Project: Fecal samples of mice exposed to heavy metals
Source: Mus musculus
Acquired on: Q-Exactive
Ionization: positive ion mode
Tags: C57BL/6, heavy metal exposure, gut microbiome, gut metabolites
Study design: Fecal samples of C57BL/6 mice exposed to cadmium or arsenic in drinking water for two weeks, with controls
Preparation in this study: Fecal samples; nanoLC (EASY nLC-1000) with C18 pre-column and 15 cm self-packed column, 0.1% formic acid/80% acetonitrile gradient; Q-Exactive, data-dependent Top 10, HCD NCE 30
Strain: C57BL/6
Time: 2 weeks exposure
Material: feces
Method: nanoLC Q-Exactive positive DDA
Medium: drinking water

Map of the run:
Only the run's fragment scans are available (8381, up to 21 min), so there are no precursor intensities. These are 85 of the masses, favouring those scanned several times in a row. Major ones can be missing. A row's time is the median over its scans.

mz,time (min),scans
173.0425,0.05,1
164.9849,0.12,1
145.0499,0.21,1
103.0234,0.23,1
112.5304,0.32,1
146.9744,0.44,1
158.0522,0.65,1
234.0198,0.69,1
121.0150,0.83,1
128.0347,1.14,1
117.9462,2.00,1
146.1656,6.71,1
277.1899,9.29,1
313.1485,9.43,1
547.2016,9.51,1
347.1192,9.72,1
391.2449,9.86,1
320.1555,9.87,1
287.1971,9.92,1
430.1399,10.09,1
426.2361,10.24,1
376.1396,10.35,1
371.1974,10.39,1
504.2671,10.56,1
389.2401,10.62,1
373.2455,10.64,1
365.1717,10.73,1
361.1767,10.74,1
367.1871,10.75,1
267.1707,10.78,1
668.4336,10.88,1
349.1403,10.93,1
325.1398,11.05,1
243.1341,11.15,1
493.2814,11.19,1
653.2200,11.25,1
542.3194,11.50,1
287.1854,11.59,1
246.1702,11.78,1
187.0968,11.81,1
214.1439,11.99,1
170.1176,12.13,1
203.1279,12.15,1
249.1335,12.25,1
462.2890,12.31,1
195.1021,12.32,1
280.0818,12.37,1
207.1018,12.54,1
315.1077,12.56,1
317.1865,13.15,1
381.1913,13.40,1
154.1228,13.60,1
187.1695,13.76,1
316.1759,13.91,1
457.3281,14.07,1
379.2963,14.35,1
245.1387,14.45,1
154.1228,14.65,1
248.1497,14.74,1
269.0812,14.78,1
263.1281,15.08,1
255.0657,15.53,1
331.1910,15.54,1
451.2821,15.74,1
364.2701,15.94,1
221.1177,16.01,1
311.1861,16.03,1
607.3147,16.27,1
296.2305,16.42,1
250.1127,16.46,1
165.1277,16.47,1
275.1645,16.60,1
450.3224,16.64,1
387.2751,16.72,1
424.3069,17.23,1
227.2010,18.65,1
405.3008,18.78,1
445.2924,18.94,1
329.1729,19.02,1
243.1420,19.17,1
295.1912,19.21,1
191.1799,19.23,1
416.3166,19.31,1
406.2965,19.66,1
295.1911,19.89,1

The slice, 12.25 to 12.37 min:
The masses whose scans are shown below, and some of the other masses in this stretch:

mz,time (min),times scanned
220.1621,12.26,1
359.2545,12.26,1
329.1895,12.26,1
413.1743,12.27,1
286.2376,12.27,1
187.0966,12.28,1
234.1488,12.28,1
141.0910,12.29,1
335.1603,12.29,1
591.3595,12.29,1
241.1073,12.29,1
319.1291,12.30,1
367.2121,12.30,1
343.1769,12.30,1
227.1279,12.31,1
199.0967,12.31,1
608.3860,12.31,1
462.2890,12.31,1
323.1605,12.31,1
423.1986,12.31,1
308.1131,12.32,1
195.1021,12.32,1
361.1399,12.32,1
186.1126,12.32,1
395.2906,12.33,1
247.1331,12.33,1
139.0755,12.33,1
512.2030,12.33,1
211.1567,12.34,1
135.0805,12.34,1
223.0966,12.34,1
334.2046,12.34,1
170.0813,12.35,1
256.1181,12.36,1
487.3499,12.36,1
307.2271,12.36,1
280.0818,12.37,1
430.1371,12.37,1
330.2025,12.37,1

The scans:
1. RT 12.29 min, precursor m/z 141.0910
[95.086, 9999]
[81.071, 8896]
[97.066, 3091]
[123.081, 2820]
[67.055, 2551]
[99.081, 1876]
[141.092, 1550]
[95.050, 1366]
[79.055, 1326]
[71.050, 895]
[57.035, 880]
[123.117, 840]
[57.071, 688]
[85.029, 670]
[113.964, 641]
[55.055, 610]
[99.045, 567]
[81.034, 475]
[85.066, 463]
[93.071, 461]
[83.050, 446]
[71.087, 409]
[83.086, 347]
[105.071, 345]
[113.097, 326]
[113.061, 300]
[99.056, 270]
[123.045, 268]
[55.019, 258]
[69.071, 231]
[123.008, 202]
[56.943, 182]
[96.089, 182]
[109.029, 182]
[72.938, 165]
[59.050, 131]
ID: Composition C8H13O2+; not identified further. Confidence 1.00.
Assigned peaks:
m/z 55.055 C4H7+ (loss of C4H6O2)
m/z 57.035 C3H5O+ (loss of C5H8O)
m/z 57.071 C4H9+ (loss of C4H4O2)
m/z 67.055 C5H7+ (loss of C3H6O2)
m/z 71.050 C4H7O+ (loss of C4H6O)
m/z 71.087 C5H11+ (loss of C3H2O2)
m/z 79.055 C6H7+ (loss of C2H6O2)
m/z 81.034 C5H5O+ (loss of C3H8O)
m/z 81.071 C6H9+ (loss of C2H4O2)
m/z 83.050 C5H7O+ (loss of C3H6O)
m/z 85.029 C4H5O2+ (loss of C4H8)
m/z 85.066 C5H9O+ (loss of C3H4O)
m/z 93.071 C7H9+ (loss of CH4O2)
m/z 95.050 C6H7O+ (loss of C2H6O)
m/z 95.086 C7H11+ (loss of CH2O2)
m/z 97.066 C6H9O+ (loss of C2H4O)
m/z 99.045 C5H7O2+ (loss of C3H6)
m/z 99.081 C6H11O+ (loss of C2H2O)
m/z 123.081 C8H11O+ (loss of H2O)
m/z 141.092 C8H13O2+ precursor

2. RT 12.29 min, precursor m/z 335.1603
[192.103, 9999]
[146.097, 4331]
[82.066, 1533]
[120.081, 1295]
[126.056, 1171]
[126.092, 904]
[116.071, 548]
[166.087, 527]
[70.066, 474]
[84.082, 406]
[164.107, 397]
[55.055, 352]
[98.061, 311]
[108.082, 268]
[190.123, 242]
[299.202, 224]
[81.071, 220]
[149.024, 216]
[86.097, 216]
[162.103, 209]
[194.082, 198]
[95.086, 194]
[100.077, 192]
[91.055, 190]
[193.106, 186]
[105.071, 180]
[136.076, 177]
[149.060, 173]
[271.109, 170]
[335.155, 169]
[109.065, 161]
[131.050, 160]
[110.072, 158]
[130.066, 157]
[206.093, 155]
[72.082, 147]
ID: Likely formula C17H22N2O5 ([M+H]+, ion C17H23N2O5+). Confidence 0.98.
Structure candidates for C17H22N2O5 [M+H]+, most likely first:
CC(NC(Cc1ccccc1)C(=O)O)C(=O)N1CCCC1C(=O)O (in silico) (0.12)
none of these (0.88)
Assigned peaks:
m/z 70.066 C4H8N+
m/z 82.066 C5H8N+
m/z 84.082 C5H10N+
m/z 116.071 C5H10NO2+
m/z 120.081 C8H10N+
m/z 126.056 C6H8NO2+
m/z 126.092 C7H12NO+
m/z 146.097 C10H12N+
m/z 166.087 C9H12NO2+
m/z 192.103 C11H14NO2+

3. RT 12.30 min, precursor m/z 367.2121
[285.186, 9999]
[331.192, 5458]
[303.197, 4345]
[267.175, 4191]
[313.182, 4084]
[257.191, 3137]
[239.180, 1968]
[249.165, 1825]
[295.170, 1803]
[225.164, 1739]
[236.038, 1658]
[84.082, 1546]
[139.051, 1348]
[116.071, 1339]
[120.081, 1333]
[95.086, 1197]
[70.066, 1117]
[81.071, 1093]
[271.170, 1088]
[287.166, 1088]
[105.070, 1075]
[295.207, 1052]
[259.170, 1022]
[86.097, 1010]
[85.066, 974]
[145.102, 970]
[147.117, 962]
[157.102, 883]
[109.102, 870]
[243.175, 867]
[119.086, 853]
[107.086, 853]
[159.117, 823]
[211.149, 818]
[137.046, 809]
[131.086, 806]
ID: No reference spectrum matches. No confident formula. Losses from the precursor: 2 H2O to 331.192, 3 H2O to 313.182, CH2O2 + H2O to 303.197. Low-mass fragments fit 159.117 C12H15+, 157.102 C12H13+, 147.117 C11H15+, 145.102 C11H13+, 139.051 C6H7N2O2+, 137.046 C5H5N4O+, 131.086 C10H11+, 120.081 C8H10N+, 119.086 C9H11+, 116.071 C5H10NO2+, 109.102 C8H13+, 107.086 C8H11+, 105.070 C8H9+, 95.086 C7H11+, 86.097 C5H12N+, 85.066 C5H9O+, 84.082 C5H10N+, 81.071 C6H9+, 70.066 C4H8N+. Commonly read as 84.082 (lysine or pipecolate immonium), though other structures fit.

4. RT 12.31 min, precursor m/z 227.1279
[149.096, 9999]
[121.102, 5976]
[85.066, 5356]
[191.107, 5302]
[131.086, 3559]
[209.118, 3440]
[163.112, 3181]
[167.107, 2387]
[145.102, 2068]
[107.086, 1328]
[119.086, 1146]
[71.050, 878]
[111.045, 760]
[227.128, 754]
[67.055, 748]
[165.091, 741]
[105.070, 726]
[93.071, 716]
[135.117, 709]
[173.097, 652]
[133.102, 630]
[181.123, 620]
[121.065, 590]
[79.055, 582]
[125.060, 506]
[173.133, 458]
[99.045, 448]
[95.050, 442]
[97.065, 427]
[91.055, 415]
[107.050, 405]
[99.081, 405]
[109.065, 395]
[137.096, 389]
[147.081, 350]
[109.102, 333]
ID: Likely 12-hydroxyjasmonic acid, O=C(O)CC1CCC(=O)C1CC=CCCO or a close isomer (C12H18O4, [M+H]+). Confidence 0.82. Class: Fatty Acyls.
Structure candidates for C12H18O4 [M+H]+, most likely first:
12-hydroxyjasmonic acid, O=C(O)CC1CCC(=O)C1CC=CCCO (0.43)
5-[2-(5-acetyloxolan-2-yl)ethyl]oxolan-2-one, CC(=O)C1CCC(CCC2CCC(=O)O2)O1 (0.03)
none of these (0.54)
Assigned peaks:
m/z 67.055 C5H7+
m/z 71.050 C4H7O+
m/z 79.055 C6H7+
m/z 85.066 C5H9O+
m/z 91.055 C7H7+
m/z 93.071 C7H9+
m/z 95.050 C6H7O+
m/z 97.065 C6H9O+
m/z 99.045 C5H7O2+
m/z 99.081 C6H11O+
m/z 105.070 C8H9+
m/z 107.050 C7H7O+
m/z 107.086 C8H11+
m/z 111.045 C6H7O2+
m/z 119.086 C9H11+
m/z 121.065 C8H9O+
m/z 121.102 C9H13+
m/z 125.060 C7H9O2+
m/z 131.086 C10H11+
m/z 133.102 C10H13+ (loss of C2H6O4)
m/z 135.117 C10H15+ (loss of C2H4O4)
m/z 145.102 C11H13+
m/z 149.096 C10H13O+ (loss of C2H6O3)
m/z 163.112 C11H15O+ (loss of CH2O2 + H2O)
m/z 165.091 C10H13O2+ (loss of C2H6O2)
m/z 167.107 C10H15O2+ (loss of C2H4O2)
m/z 173.097 C12H13O+ (loss of 3 H2O)
m/z 181.123 C11H17O2+ (loss of CH2O2)
m/z 191.107 C12H15O2+ (loss of 2 H2O)
m/z 209.118 C12H17O3+ (loss of H2O)
m/z 227.128 C12H19O4+ precursor

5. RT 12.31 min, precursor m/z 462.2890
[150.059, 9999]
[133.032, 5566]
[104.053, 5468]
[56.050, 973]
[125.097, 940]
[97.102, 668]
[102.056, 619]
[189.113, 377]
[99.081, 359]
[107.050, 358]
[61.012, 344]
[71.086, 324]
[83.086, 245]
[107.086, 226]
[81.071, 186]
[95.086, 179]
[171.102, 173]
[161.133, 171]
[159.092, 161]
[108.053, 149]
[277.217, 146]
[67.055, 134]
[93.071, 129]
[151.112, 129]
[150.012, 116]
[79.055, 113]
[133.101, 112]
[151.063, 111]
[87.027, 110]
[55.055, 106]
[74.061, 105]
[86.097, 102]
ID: Ion formula probably C23H44NO6S+. Confidence 0.72.
Assigned peaks:
m/z 56.050 C3H6N+
m/z 97.102 C7H13+
m/z 102.056 C4H8NO2+
m/z 104.053 C4H10NS+
m/z 125.097 C8H13O+
m/z 133.032 C5H9O2S+
m/z 150.059 C5H12NO2S+

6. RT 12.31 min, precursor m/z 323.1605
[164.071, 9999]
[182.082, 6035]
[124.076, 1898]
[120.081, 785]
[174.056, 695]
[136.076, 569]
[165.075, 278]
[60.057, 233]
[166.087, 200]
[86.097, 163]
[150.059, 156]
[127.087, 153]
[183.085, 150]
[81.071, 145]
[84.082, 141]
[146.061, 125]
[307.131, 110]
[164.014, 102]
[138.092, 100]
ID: Ion formula probably C16H23N2O5+. Confidence 0.51.
Assigned peaks:
m/z 120.081 C8H10N+
m/z 124.076 C7H10NO+
m/z 136.076 C8H10NO+
m/z 164.071 C9H10NO2+
m/z 174.056 C10H8NO2+
m/z 182.082 C9H12NO3+

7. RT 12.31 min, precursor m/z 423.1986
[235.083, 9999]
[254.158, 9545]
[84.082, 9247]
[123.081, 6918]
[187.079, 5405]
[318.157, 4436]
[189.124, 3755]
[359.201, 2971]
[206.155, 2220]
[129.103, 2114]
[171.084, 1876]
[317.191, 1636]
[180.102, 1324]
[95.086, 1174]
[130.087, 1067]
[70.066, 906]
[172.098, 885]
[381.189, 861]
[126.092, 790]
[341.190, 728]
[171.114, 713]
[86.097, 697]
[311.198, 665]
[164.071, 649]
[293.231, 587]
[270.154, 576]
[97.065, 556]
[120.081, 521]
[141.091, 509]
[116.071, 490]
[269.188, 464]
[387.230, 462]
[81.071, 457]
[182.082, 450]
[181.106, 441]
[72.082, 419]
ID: Likely formula C18H34N2O5S2 ([M+H]+, ion C18H35N2O5S2+). Confidence 0.79. Class: Carboxylic acids and derivatives.
Assigned peaks:
m/z 70.066 C4H8N+
m/z 72.082 C4H10N+
m/z 81.071 C6H9+
m/z 84.082 C5H10N+
m/z 86.097 C5H12N+
m/z 95.086 C7H11+
m/z 97.065 C6H9O+
m/z 116.071 C5H10NO2+
m/z 120.081 C8H10N+
m/z 123.081 C8H11O+
m/z 126.092 C7H12NO+
m/z 129.103 C6H13N2O+
m/z 130.087 C6H12NO2+
m/z 141.091 C8H13O2+
m/z 164.071 C9H10NO2+
m/z 171.084 C9H15OS+
m/z 171.114 C8H15N2O2+
m/z 172.098 C8H14NO3+
m/z 180.102 C10H14NO2+
m/z 182.082 C9H12NO3+
m/z 187.079 C9H15O2S+
m/z 189.124 C8H17N2O3+
m/z 206.155 C13H20NO+
m/z 235.083 C10H19O2S2+
m/z 254.158 C14H24NOS+
m/z 269.188 C14H25N2O3+
m/z 270.154 C14H24NO2S+
m/z 311.198 C16H27N2O4+
m/z 317.191 C15H29N2O3S+
m/z 318.157 C15H28NO2S2+
m/z 359.201 C17H31N2O4S+ (loss of CH4OS)
m/z 381.189 C16H33N2O4S2+ (loss of C2H2O)

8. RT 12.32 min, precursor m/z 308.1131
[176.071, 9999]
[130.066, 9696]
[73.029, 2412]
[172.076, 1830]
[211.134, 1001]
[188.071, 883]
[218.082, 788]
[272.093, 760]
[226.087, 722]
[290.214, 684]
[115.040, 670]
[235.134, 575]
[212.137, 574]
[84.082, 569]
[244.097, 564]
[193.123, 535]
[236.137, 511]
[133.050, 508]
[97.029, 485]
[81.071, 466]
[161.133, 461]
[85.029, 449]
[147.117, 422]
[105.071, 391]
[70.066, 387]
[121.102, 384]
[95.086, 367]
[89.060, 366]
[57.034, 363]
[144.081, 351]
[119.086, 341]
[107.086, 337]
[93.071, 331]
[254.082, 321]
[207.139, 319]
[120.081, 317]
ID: Likely formula C15H17NO6 ([M+H]+, ion C15H18NO6+). Confidence 0.96.
Assigned peaks:
m/z 73.029 C3H5O2+
m/z 81.071 C6H9+
m/z 84.082 C5H10N+
m/z 85.029 C4H5O2+
m/z 97.029 C5H5O2+
m/z 115.040 C5H7O3+
m/z 130.066 C9H8N+
m/z 133.050 C5H9O4+
m/z 147.117 C11H15+
m/z 161.133 C12H17+
m/z 172.076 C11H10NO+
m/z 176.071 C10H10NO2+
m/z 188.071 C11H10NO2+
m/z 193.123 C12H17O2+
m/z 218.082 C12H12NO3+ (loss of C3H6O3)
m/z 226.087 C14H12NO2+
m/z 272.093 C15H14NO4+ (loss of 2 H2O)

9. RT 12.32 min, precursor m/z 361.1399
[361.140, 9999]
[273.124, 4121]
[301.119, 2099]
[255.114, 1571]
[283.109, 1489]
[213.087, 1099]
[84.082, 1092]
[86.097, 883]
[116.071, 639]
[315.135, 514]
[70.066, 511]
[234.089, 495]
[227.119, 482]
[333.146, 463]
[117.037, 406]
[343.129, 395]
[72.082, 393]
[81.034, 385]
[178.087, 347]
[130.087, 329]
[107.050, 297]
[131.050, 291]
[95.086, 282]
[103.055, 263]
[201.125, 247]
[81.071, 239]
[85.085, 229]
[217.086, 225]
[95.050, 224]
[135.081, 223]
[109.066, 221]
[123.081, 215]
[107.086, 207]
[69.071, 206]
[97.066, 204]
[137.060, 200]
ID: Likely formula C18H20N2O6 ([M+H]+, ion C18H21N2O6+). Confidence 0.75.
Assigned peaks:
m/z 69.071 C5H9+
m/z 70.066 C4H8N+
m/z 72.082 C4H10N+
m/z 81.034 C5H5O+
m/z 81.071 C6H9+
m/z 84.082 C5H10N+
m/z 86.097 C5H12N+
m/z 95.050 C6H7O+
m/z 95.086 C7H11+
m/z 97.066 C6H9O+
m/z 103.055 C8H7+
m/z 107.050 C7H7O+
m/z 107.086 C8H11+
m/z 109.066 C7H9O+
m/z 116.071 C5H10NO2+
m/z 123.081 C8H11O+
m/z 130.087 C6H12NO2+
m/z 131.050 C9H7O+
m/z 135.081 C9H11O+
m/z 137.060 C8H9O2+
m/z 178.087 C10H12NO2+
m/z 227.119 C14H15N2O+
m/z 234.089 C13H14O4+•
m/z 255.114 C15H15N2O2+
m/z 273.124 C15H17N2O3+ (loss of C3H4O3)
m/z 283.109 C16H15N2O3+ (loss of C2H6O3)
m/z 301.119 C16H17N2O4+ (loss of C2H4O2)
m/z 315.135 C17H19N2O4+ (loss of CH2O2)
m/z 333.146 C17H21N2O5+ (loss of CO)
m/z 361.140 C18H21N2O6+ precursor

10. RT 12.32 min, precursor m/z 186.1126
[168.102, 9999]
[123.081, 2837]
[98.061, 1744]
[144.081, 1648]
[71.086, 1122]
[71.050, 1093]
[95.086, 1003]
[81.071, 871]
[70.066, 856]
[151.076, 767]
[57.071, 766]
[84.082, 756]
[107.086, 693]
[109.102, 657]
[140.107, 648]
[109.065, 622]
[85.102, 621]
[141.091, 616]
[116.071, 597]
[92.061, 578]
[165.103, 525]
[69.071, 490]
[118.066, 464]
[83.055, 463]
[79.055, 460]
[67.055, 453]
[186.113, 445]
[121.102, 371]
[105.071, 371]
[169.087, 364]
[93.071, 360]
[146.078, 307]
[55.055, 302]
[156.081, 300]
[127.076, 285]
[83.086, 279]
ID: Composition C9H16NO3+; not identified further. Confidence 0.99.
Assigned peaks:
m/z 57.071 C4H9+
m/z 67.055 C5H7+
m/z 69.071 C5H9+
m/z 70.066 C4H8N+
m/z 71.050 C4H7O+
m/z 71.086 C5H11+
m/z 79.055 C6H7+
m/z 81.071 C6H9+
m/z 84.082 C5H10N+
m/z 85.102 C6H13+
m/z 95.086 C7H11+ (loss of C2H5NO3)
m/z 98.061 C5H8NO+ (loss of C4H8O2)
m/z 107.086 C8H11+ (loss of CH5NO3)
m/z 109.065 C7H9O+ (loss of C2H7NO2)
m/z 109.102 C8H13+ (loss of CH3NO3)
m/z 116.071 C5H10NO2+ (loss of C4H6O)
m/z 118.066 C8H8N+
m/z 123.081 C8H11O+ (loss of CH5NO2)
m/z 140.107 C8H14NO+ (loss of CH2O2)
m/z 141.091 C8H13O2+ (loss of CH3NO)
m/z 151.076 C9H11O2+ (loss of H2O + NH3)
m/z 168.102 C9H14NO2+ (loss of H2O)
m/z 186.113 C9H16NO3+ precursor

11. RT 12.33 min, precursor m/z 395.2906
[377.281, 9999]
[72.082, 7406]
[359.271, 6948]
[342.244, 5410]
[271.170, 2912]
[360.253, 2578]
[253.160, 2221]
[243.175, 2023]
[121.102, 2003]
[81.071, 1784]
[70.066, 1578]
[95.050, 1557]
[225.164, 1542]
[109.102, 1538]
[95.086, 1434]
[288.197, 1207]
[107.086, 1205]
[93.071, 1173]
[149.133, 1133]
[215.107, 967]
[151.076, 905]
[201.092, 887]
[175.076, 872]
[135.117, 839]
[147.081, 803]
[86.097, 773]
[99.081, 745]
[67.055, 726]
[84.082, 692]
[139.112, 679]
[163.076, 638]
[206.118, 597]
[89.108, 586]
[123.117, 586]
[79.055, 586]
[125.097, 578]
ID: Likely formula C22H38N2O4 ([M+H]+, ion C22H39N2O4+). Confidence 0.94.
Assigned peaks:
m/z 67.055 C5H7+
m/z 70.066 C4H8N+
m/z 72.082 C4H10N+
m/z 79.055 C6H7+
m/z 81.071 C6H9+
m/z 84.082 C5H10N+
m/z 86.097 C5H12N+
m/z 89.108 C4H13N2+
m/z 93.071 C7H9+
m/z 95.050 C6H7O+
m/z 95.086 C7H11+
m/z 99.081 C6H11O+
m/z 107.086 C8H11+
m/z 109.102 C8H13+
m/z 121.102 C9H13+
m/z 123.117 C9H15+
m/z 125.097 C8H13O+
m/z 135.117 C10H15+
m/z 139.112 C9H15O+
m/z 147.081 C10H11O+
m/z 149.133 C11H17+
m/z 151.076 C9H11O2+
m/z 163.076 C10H11O2+
m/z 175.076 C11H11O2+
m/z 201.092 C13H13O2+
m/z 206.118 C12H16NO2+
m/z 215.107 C14H15O2+
m/z 342.244 C22H32NO2+ (loss of 2 H2O + NH3)
m/z 359.271 C22H35N2O2+ (loss of 2 H2O)
m/z 377.281 C22H37N2O3+ (loss of H2O)

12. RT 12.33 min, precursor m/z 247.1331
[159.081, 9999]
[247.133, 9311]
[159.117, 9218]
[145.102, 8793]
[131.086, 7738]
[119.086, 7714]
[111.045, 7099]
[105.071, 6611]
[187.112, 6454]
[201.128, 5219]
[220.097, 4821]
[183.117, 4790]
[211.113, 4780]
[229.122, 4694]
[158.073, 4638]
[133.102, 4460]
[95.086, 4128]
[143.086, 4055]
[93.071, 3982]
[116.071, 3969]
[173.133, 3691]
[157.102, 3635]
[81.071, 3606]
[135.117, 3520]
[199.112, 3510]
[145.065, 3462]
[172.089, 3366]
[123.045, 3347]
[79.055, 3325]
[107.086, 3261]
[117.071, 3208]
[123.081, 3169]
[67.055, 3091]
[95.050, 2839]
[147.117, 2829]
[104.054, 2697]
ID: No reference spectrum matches. No confident formula. Losses from the precursor: 2 H2O to 211.113, CH2O2 to 201.128, C2H4O2 to 187.112, CH2O2 + H2O to 183.117. Low-mass fragments fit 173.133 C13H17+, 159.117 C12H15+, 157.102 C12H13+, 147.117 C11H15+, 145.102 C11H13+, 143.086 C11H11+, 135.117 C10H15+, 133.102 C10H13+, 131.086 C10H11+, 123.081 C8H11O+, 123.045 C7H7O2+, 119.086 C9H11+, 117.071 C9H9+, 111.045 C6H7O2+, 107.086 C8H11+, 105.071 C8H9+, 95.086 C7H11+, 95.050 C6H7O+, 93.071 C7H9+, 81.071 C6H9+, 79.055 C6H7+, 67.055 C5H7+.

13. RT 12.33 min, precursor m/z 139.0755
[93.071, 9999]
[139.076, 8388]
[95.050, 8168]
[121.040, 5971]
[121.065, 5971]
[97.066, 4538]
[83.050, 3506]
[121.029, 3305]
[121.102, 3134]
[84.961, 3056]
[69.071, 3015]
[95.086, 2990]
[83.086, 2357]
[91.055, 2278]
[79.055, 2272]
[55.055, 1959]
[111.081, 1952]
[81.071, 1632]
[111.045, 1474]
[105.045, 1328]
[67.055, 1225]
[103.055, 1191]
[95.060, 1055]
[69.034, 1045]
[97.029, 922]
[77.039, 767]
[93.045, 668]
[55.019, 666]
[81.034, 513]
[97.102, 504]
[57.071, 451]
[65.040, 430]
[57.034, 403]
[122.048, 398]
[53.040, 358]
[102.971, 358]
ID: Composition C8H11O2+; not identified further. Confidence 1.00.
Assigned peaks:
m/z 55.019 C3H3O+ (loss of C5H8O)
m/z 55.055 C4H7+ (loss of C4H4O2)
m/z 57.034 C3H5O+ (loss of C5H6O)
m/z 57.071 C4H9+ (loss of C4H2O2)
m/z 65.040 C5H5+ (loss of C3H6O2)
m/z 67.055 C5H7+ (loss of C3H4O2)
m/z 69.034 C4H5O+ (loss of C4H6O)
m/z 69.071 C5H9+ (loss of C3H2O2)
m/z 77.039 C6H5+ (loss of C2H6O2)
m/z 79.055 C6H7+ (loss of C2H4O2)
m/z 81.034 C5H5O+ (loss of C3H6O)
m/z 81.071 C6H9+ (loss of C2H2O2)
m/z 83.050 C5H7O+ (loss of C3H4O)
m/z 83.086 C6H11+ (loss of C2O2)
m/z 91.055 C7H7+ (loss of CH4O2)
m/z 93.071 C7H9+ (loss of CH2O2)
m/z 95.050 C6H7O+ (loss of C2H4O)
m/z 95.086 C7H11+ (loss of CO2)
m/z 97.029 C5H5O2+ (loss of C3H6)
m/z 97.066 C6H9O+ (loss of C2H2O)
m/z 103.055 C8H7+ (loss of 2 H2O)
m/z 111.045 C6H7O2+ (loss of C2H4)
m/z 111.081 C7H11O+ (loss of CO)
m/z 121.065 C8H9O+ (loss of H2O)
m/z 139.076 C8H11O2+ precursor

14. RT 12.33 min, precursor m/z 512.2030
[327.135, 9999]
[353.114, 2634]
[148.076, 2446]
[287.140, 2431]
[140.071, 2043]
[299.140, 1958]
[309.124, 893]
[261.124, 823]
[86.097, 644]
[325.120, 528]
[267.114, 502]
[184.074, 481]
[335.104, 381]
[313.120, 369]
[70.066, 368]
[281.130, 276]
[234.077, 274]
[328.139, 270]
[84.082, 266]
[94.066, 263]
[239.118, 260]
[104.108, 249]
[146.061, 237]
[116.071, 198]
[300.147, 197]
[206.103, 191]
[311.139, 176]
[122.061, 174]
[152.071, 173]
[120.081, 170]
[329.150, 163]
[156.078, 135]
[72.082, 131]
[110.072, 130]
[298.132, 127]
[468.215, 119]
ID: Ion formula probably C26H30N3O8+. Confidence 0.75.
Assigned peaks:
m/z 86.097 C5H12N+
m/z 140.071 C7H10NO2+
m/z 148.076 C9H10NO+
m/z 261.124 C14H17N2O3+
m/z 267.114 C16H15N2O2+
m/z 287.140 C16H19N2O3+
m/z 299.140 C17H19N2O3+
m/z 309.124 C18H17N2O3+
m/z 325.120 C18H17N2O4+
m/z 327.135 C18H19N2O4+
m/z 353.114 C19H17N2O5+

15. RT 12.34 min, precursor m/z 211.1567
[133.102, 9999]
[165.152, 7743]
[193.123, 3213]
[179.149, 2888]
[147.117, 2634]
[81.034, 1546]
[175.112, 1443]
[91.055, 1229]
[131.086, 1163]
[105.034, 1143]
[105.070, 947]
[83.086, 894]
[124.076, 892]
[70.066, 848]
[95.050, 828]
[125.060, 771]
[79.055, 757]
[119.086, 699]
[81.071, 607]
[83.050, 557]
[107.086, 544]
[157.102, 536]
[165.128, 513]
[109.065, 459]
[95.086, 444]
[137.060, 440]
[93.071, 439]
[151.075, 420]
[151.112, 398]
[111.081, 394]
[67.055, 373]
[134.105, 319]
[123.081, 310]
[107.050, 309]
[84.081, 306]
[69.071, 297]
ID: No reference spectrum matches. No confident formula. Losses from the precursor: CH2O2 to 165.152. Low-mass fragments fit 165.128 C11H17O+, 124.076 C7H10NO+, 70.066 C4H8N+.

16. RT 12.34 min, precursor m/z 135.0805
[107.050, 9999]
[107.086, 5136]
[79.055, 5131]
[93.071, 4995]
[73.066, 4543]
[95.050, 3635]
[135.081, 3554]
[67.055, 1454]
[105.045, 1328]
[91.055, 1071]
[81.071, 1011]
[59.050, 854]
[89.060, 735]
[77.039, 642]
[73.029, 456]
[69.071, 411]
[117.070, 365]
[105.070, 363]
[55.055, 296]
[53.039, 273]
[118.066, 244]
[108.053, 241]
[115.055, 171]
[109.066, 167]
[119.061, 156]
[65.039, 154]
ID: Composition C9H11O+; not identified further. Confidence 1.00.
Assigned peaks:
m/z 59.050 C3H7O+ (loss of C6H4)
m/z 67.055 C5H7+ (loss of C4H4O)
m/z 69.071 C5H9+ (loss of C4H2O)
m/z 77.039 C6H5+ (loss of C3H6O)
m/z 79.055 C6H7+ (loss of C3H4O)
m/z 81.071 C6H9+ (loss of C3H2O)
m/z 91.055 C7H7+ (loss of C2H4O)
m/z 93.071 C7H9+ (loss of C2H2O)
m/z 95.050 C6H7O+ (loss of C3H4)
m/z 107.050 C7H7O+ (loss of C2H4)
m/z 107.086 C8H11+ (loss of CO)
m/z 135.081 C9H11O+ precursor

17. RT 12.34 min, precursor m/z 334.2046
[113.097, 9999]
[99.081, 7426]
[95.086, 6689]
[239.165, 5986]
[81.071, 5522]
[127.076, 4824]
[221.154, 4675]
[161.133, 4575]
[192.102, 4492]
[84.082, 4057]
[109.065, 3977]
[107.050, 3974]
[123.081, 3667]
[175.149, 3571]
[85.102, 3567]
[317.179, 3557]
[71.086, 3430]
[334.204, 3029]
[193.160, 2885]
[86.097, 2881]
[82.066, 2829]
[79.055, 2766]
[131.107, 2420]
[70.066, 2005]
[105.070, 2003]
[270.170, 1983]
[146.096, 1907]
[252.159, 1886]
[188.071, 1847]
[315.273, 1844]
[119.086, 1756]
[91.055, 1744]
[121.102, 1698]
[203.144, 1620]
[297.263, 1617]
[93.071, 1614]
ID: Ion formula probably C19H28NO4+. Confidence 0.74.
Assigned peaks:
m/z 70.066 C4H8N+
m/z 71.086 C5H11+
m/z 79.055 C6H7+
m/z 81.071 C6H9+
m/z 82.066 C5H8N+
m/z 84.082 C5H10N+
m/z 85.102 C6H13+
m/z 86.097 C5H12N+
m/z 91.055 C7H7+
m/z 93.071 C7H9+
m/z 95.086 C7H11+
m/z 99.081 C6H11O+
m/z 105.070 C8H9+
m/z 107.050 C7H7O+
m/z 109.065 C7H9O+
m/z 113.097 C7H13O+
m/z 119.086 C9H11+
m/z 121.102 C9H13+
m/z 123.081 C8H11O+
m/z 127.076 C7H11O2+
m/z 131.107 C7H15O2+
m/z 146.096 C10H12N+
m/z 161.133 C12H17+
m/z 175.149 C13H19+
m/z 188.071 C11H10NO2+
m/z 192.102 C11H14NO2+
m/z 193.160 C13H21O+
m/z 203.144 C14H19O+
m/z 221.154 C14H21O2+
m/z 239.165 C14H23O3+ (loss of C5H5NO)
m/z 334.204 C19H28NO4+ precursor

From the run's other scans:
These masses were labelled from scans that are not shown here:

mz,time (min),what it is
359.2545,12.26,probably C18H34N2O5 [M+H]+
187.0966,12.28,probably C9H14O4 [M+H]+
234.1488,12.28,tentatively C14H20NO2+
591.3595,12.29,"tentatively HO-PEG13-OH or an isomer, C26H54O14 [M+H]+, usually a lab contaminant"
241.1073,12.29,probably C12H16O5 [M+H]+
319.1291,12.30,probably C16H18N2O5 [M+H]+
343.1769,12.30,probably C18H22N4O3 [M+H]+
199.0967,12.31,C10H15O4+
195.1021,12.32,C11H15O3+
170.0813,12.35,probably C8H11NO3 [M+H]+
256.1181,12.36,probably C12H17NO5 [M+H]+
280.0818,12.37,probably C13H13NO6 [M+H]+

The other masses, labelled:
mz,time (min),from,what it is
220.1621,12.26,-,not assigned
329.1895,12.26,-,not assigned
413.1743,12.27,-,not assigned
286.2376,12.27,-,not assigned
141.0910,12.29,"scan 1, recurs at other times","C8H13O2+ (perhaps background, or a peak's tail)"
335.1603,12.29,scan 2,probably C17H22N2O5 [M+H]+
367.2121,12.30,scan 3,not assigned
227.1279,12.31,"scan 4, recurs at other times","likely 12-hydroxyjasmonic acid or an isomer, C12H18O4 [M+H]+ (perhaps background, or a peak's tail)"
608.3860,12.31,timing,"probably [M+NH4]+ of the molecule that gives 591.3595 (tentatively HO-PEG13-OH or an isomer), usually a lab contaminant"
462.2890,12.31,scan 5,tentatively C23H44NO6S+
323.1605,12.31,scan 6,tentatively C16H23N2O5+
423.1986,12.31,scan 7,probably C18H34N2O5S2 [M+H]+
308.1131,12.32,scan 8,probably C15H17NO6 [M+H]+
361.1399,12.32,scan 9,probably C18H20N2O6 [M+H]+
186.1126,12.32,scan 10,C9H16NO3+
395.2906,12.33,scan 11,probably C22H38N2O4 [M+H]+
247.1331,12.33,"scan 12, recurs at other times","not assigned (perhaps background, or a peak's tail)"
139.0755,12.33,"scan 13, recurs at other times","C8H11O2+ (perhaps background, or a peak's tail)"
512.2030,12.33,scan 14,tentatively C26H30N3O8+
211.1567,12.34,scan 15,not assigned
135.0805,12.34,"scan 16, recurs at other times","C9H11O+ (perhaps background, or a peak's tail)"
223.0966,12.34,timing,probably [M+H-H2O]+ of the molecule that gives 241.1073 (C12H16O5)
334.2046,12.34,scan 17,tentatively C19H28NO4+
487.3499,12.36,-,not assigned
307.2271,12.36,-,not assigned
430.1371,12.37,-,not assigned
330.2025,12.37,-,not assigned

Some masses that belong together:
- At 12.29 min, 2 masses probably come from one molecule, tentatively HO-PEG13-OH or an isomer (C26H54O14), usually a lab contaminant: 591.3595 [M+H]+ and 608.3860 [M+NH4]+.
- At 12.29 min, 2 masses probably come from one molecule, C12H16O5: 241.1073 [M+H]+ and 223.0966 [M+H-H2O]+.